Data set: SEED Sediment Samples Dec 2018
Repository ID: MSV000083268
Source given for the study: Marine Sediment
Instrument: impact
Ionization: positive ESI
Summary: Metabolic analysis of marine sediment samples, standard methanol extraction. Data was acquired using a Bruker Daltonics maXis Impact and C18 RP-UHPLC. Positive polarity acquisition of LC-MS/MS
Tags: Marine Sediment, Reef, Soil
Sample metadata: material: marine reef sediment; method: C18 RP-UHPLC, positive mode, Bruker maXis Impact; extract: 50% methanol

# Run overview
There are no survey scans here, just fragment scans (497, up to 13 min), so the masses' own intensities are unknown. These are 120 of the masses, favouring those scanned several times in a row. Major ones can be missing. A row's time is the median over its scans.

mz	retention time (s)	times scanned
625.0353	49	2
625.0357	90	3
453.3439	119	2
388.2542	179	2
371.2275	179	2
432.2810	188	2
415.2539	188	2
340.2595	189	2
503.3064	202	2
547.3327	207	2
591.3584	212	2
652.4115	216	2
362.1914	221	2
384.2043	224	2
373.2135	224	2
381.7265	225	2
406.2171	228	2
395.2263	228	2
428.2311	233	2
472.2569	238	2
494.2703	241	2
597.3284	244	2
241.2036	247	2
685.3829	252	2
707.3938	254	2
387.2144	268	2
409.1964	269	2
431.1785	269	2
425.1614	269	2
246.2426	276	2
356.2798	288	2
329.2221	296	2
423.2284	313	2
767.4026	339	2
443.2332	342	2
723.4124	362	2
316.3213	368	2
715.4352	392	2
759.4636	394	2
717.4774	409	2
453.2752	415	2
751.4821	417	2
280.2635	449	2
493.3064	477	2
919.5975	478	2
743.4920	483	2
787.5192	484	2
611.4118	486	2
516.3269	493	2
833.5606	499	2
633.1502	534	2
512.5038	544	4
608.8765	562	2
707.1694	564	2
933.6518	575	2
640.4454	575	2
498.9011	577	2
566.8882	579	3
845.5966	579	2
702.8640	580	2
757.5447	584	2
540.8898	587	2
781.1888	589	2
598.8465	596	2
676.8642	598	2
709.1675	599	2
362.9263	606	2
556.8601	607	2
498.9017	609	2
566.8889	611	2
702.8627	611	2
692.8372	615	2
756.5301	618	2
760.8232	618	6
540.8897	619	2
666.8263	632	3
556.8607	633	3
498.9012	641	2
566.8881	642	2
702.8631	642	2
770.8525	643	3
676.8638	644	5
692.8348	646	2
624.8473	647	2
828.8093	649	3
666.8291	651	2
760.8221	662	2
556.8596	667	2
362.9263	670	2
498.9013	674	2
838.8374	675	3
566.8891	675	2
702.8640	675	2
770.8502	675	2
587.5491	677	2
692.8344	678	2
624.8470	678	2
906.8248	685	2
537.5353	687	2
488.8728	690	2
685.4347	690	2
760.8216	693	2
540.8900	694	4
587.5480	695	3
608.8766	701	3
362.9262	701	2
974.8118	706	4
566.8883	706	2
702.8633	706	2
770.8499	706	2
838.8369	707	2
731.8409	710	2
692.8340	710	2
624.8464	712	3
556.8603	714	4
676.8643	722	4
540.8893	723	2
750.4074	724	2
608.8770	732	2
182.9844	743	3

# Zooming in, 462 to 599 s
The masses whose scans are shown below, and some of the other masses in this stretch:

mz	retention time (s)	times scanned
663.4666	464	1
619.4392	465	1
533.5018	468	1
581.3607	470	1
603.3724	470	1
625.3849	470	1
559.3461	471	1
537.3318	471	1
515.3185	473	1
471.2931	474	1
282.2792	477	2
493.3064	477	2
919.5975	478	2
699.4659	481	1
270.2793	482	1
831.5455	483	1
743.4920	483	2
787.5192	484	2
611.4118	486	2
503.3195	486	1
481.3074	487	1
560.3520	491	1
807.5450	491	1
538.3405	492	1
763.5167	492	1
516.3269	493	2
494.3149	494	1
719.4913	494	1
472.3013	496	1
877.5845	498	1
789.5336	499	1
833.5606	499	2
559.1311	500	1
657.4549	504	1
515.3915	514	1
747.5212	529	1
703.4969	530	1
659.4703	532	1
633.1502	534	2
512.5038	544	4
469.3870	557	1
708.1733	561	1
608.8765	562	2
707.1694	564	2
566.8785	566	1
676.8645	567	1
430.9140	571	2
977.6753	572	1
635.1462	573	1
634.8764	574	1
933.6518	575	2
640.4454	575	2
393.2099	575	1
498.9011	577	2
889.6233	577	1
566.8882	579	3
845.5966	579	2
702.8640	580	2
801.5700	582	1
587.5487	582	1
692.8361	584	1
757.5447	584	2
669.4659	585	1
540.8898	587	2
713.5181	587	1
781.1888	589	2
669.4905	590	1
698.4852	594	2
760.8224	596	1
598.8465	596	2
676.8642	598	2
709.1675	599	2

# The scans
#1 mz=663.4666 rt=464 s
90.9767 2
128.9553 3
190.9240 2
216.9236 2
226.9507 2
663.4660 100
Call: Ion formula probably C33H68NaO11+. This ion alone may not settle the call.

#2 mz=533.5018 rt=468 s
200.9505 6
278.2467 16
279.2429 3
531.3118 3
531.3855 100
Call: Ion formula probably C32H66N2NaO2+. Some main peaks are unassigned, so the spectrum may be mixed.

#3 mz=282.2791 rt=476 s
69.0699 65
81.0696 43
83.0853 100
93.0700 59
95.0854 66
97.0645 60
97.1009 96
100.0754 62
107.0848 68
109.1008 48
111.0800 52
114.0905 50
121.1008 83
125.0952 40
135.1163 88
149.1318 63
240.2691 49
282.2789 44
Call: A weak lead: FA 18:1 amide, C18H35NO, [M+H]+. (p = 0.51).
Annotated peaks: 69.0699: C5H9+; 81.0696: C6H9+; 83.0853: C6H11+; 93.0700: C7H9+; 95.0854: C7H11+; 97.0645: C6H9O+; 97.1009: C7H13+; 100.0754: C5H10NO+; 107.0848: C8H11+; 109.1008: C8H13+; 111.0800: C7H11O+; 114.0905: C6H12NO+; 121.1008: C9H13+; 125.0952: C8H13O+; 135.1163: C10H15+; 149.1318: C11H17+; 240.2691: C16H34N+ (C2H2O lost); 282.2789: C18H36NO+ precursor

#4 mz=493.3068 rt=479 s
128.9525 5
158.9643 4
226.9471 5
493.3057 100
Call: Ion formula probably C30H41N2O4+. A better scan would help confirm this.

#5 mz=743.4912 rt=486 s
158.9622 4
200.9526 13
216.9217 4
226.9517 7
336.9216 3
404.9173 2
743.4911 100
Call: Composition C38H72NaO12+; not identified further. This ion alone may not settle the call.

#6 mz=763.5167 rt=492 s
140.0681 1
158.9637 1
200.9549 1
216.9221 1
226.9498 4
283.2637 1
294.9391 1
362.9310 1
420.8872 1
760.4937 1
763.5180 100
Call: Ion formula probably C38H76NaO13+. A better scan would help confirm this.

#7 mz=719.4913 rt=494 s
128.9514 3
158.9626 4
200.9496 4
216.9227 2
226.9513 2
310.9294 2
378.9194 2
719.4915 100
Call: Ion formula probably C36H72NaO12+. This ion alone may not settle the call.

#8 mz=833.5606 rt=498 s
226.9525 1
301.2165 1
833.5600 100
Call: Tentatively CCCCCCCCC=CCCCCCCCC(=O)OCCOCCOCCOCCOCCOCCOCCOCCOCCOCCOCCOCCO or a related isomer (C42H82O14, [M+Na]+). This ion alone may not settle the call. (p = 0.52).
Annotated peaks: 301.2165: C20H29O2+; 833.5600: C42H82NaO14+ precursor

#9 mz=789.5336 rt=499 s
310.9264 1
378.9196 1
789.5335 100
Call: Ion formula probably C40H78NaO13+. This ion alone may not settle the call.

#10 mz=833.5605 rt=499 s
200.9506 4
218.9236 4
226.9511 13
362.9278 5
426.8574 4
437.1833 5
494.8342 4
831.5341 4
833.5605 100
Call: Ion formula probably C42H82NaO14+. This ion alone may not settle the call.

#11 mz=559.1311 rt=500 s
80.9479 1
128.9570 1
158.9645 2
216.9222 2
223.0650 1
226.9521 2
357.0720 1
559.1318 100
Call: Reads as siloxane background ion. A better scan would help confirm this. (p = 0.93)

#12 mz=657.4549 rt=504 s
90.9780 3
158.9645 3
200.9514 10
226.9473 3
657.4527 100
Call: Composition C34H66NaO10+; not identified further. This ion alone may not settle the call.

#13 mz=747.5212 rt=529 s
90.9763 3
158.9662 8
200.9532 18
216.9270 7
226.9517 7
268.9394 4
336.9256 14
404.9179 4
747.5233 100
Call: Ion formula probably C38H76NaO12+. A better scan would help confirm this.

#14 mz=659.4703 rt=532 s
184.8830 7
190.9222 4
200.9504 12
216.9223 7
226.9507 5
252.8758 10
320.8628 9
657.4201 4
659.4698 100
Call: Ion formula probably C34H68NaO10+. This ion alone may not settle the call.

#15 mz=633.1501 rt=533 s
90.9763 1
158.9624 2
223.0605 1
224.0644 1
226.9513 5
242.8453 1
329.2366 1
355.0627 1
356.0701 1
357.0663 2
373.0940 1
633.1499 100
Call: Ion formula probably C33H31Cl2N4O3S+. A better scan would help confirm this. (p = 0.65).
Annotated peaks: 223.0605: C12H7N4O+; 224.0644: C15H12S+•; 373.0940: C16H21Cl2N3O3+•; 633.1499: C33H31Cl2N4O3S+ precursor
Possible structures for C33H30Cl2N4O3S [M+H]+ (probability): Cc1cc(C)c(C2C(C#N)=C(N)N(c3ccc(Cl)c([N+](=O)[O-])c3)C3=C2C(=O)CC(C)(C)C3)cc1CSc1ccc(Cl)cc1, p=0.07; Cc1cc(CSc2ccc(Cl)cc2)c(C)c(C2C(C#N)=C(N)N(c3cc([N+](=O)[O-])ccc3Cl)C3=C2C(=O)CC(C)(C)C3)c1, p=0.04; Cc1cc(C)c(C2C(C#N)=C(N)N(c3cc([N+](=O)[O-])ccc3Cl)C3=C2C(=O)CC(C)(C)C3)cc1CSc1ccc(Cl)cc1, p=0.03; Cc1cc(C)c(C2C(C#N)=C(N)N(c3ccc(Cl)cc3[N+](=O)[O-])C3=C2C(=O)CC(C)(C)C3)cc1CSc1ccc(Cl)cc1, p=0.03; not listed, p=0.83

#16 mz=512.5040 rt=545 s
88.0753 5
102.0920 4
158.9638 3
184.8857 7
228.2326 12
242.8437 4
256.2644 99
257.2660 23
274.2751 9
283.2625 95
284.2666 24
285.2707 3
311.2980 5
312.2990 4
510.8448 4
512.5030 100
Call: Composition C32H66NO3+; not identified further. A better scan would help confirm this.

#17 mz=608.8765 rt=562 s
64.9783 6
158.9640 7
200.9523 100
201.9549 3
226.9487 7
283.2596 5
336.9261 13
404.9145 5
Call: Reads as inorganic or metal-containing ion. (p = 0.80)

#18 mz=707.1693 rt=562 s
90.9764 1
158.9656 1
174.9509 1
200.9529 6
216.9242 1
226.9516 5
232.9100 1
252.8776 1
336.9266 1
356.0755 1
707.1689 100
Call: Reads as siloxane background ion. A better scan would help confirm this. (p = 0.93)

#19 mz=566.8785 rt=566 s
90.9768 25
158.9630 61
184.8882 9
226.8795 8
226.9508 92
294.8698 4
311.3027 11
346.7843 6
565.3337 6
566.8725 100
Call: Reads as inorganic or metal-containing ion. (p = 0.80)

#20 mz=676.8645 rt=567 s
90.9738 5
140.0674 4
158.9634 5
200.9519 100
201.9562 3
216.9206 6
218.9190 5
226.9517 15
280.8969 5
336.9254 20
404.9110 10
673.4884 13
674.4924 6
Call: Reads as inorganic or metal-containing ion. (p = 0.80)

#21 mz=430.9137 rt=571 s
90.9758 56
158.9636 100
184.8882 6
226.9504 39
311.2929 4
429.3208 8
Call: Reads as salt cluster ion. (p = 0.84)

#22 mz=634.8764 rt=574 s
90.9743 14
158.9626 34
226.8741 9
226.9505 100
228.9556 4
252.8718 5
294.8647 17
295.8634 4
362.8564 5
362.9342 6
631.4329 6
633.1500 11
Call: Reads as salt cluster ion. (p = 0.80)

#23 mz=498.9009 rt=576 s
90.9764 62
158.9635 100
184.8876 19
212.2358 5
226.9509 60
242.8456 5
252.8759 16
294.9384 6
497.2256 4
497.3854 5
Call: Reads as salt cluster ion. (p = 0.96)

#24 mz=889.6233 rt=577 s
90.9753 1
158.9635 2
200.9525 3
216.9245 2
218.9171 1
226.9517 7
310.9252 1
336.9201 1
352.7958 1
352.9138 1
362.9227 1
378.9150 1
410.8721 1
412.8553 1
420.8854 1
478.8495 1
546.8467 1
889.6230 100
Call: Ion formula probably C46H90NaO14+. A better scan would help confirm this.

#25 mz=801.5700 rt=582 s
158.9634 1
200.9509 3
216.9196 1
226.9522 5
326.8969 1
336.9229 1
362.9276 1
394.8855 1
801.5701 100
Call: Ion formula probably C42H82NaO12+. This ion alone may not settle the call.

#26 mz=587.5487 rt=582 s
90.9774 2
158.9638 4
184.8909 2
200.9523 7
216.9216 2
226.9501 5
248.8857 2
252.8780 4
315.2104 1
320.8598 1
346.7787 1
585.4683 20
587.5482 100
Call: Reads as inorganic or metal-containing ion. (p = 0.80)

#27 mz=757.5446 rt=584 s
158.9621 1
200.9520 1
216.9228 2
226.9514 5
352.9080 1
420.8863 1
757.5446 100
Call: Ion formula probably C40H78NaO11+. This ion alone may not settle the call.

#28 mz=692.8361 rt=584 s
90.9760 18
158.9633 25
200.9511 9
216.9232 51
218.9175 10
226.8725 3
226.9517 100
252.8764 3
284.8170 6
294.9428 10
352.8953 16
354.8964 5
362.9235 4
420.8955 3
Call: Reads as inorganic or metal-containing ion. (p = 0.80)

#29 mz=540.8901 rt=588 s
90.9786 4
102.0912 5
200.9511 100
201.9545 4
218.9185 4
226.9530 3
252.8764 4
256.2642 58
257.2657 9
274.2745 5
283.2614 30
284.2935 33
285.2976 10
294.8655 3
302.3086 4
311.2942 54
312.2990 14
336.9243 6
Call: Reads as inorganic or metal-containing ion. A better scan would help confirm this. (p = 0.75)

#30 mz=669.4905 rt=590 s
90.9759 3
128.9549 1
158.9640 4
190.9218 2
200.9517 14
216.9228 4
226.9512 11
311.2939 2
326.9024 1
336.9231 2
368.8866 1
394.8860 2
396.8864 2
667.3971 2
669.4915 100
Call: Ion formula probably C36H70NaO9+. This ion alone may not settle the call.

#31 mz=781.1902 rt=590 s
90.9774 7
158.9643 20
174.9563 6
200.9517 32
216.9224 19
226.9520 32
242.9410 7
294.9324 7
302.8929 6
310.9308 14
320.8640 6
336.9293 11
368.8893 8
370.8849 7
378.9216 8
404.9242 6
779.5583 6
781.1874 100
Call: Reads as siloxane background ion. A better scan would help confirm this. (p = 0.89)

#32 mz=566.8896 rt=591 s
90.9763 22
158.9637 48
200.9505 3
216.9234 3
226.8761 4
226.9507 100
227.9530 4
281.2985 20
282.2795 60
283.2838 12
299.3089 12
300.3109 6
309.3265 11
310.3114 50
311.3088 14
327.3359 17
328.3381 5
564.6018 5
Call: Reads as salt cluster ion. (p = 0.82)

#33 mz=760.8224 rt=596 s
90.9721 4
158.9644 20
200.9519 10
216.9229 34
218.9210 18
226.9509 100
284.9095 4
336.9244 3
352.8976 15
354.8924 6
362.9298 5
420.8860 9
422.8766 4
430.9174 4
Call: Probably not a sample metabolite as such: salt cluster ion, C10H10O20ClNa12+. (p = 0.61)

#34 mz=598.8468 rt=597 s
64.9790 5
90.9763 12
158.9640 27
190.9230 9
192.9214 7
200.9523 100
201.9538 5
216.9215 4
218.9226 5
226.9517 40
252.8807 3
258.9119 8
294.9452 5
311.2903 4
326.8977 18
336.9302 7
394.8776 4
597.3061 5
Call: Reads as inorganic or metal-containing ion. (p = 0.80)

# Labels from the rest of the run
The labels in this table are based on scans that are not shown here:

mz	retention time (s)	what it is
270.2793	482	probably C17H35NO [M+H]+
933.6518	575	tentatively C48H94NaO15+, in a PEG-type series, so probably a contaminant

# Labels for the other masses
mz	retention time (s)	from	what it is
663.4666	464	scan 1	tentatively C33H68NaO11+
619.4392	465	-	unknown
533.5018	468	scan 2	tentatively C32H66N2NaO2+ (the spectrum may be mixed)
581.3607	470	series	probably an ethoxylated polymer, in a series 44.026 Da apart in neutral mass
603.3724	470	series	probably an ethoxylated polymer, in a series 44.026 Da apart in neutral mass
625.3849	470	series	probably an ethoxylated polymer, in a series 44.026 Da apart in neutral mass
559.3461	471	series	probably an ethoxylated polymer, in a series 44.026 Da apart in neutral mass
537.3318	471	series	probably an ethoxylated polymer, in a series 44.026 Da apart in neutral mass
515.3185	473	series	probably an ethoxylated polymer, in a series 44.026 Da apart in neutral mass
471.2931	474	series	probably an ethoxylated polymer, in a series 44.026 Da apart in neutral mass
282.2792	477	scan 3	tentatively FA 18:1 amide, C18H35NO [M+H]+, usually a lab contaminant
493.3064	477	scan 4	tentatively C30H41N2O4+
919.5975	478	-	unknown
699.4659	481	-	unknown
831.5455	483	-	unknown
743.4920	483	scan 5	probably C38H72NaO12+
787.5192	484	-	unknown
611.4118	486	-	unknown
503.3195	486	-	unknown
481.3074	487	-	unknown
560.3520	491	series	probably an ethoxylated polymer, in a series 44.026 Da apart in neutral mass
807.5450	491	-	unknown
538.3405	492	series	probably an ethoxylated polymer, in a series 44.026 Da apart in neutral mass
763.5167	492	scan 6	tentatively C38H76NaO13+
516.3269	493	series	probably an ethoxylated polymer, in a series 44.026 Da apart in neutral mass
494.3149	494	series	probably an ethoxylated polymer, in a series 44.026 Da apart in neutral mass
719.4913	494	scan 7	tentatively C36H72NaO12+
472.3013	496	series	probably an ethoxylated polymer, in a series 44.026 Da apart in neutral mass
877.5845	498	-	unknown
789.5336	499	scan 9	tentatively C40H78NaO13+
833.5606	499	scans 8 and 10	tentatively CCCCCCCCC=CCCCCCCCC(=O)OCCOCCOCCOCCOCCOCCOCCOCCOCCOCCOCCOCCO or an isomer, C42H82O14 [M+Na]+, usually a lab contaminant
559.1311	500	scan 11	probably a siloxane background ion
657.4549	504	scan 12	probably C34H66NaO10+
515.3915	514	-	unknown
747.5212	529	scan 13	tentatively C38H76NaO12+
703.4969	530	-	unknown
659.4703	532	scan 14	tentatively C34H68NaO10+
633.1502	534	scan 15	tentatively C33H31Cl2N4O3S+
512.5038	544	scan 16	probably C32H66NO3+
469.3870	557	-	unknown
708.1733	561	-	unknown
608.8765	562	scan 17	probably an inorganic or metal-containing ion
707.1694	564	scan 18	probably a siloxane background ion
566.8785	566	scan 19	probably an inorganic or metal-containing ion
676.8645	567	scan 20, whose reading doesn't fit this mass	unknown
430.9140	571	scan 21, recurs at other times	probably a salt cluster ion (perhaps background, or a peak's tail)
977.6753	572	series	probably an ethoxylated polymer, in a series 44.026 Da apart in neutral mass
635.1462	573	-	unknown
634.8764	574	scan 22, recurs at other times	probably a salt cluster ion (perhaps background, or a peak's tail)
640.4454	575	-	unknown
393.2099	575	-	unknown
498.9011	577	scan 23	probably a salt cluster ion
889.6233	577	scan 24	tentatively C46H90NaO14+, in a PEG-type series, so probably a contaminant
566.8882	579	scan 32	probably a salt cluster ion
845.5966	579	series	probably an ethoxylated polymer, in a series 44.026 Da apart in neutral mass
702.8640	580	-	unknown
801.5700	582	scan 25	tentatively C42H82NaO12+, in a PEG-type series, so probably a contaminant
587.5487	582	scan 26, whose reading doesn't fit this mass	unknown
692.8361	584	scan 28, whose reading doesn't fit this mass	unknown
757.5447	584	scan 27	tentatively C40H78NaO11+, in a PEG-type series, so probably a contaminant
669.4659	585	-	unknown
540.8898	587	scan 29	probably an inorganic or metal-containing ion
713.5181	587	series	probably an ethoxylated polymer, in a series 44.026 Da apart in neutral mass
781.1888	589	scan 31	probably a siloxane background ion
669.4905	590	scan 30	tentatively C36H70NaO9+, in a PEG-type series, so probably a contaminant
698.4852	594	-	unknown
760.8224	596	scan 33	probably a salt cluster ion
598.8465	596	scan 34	probably an inorganic or metal-containing ion
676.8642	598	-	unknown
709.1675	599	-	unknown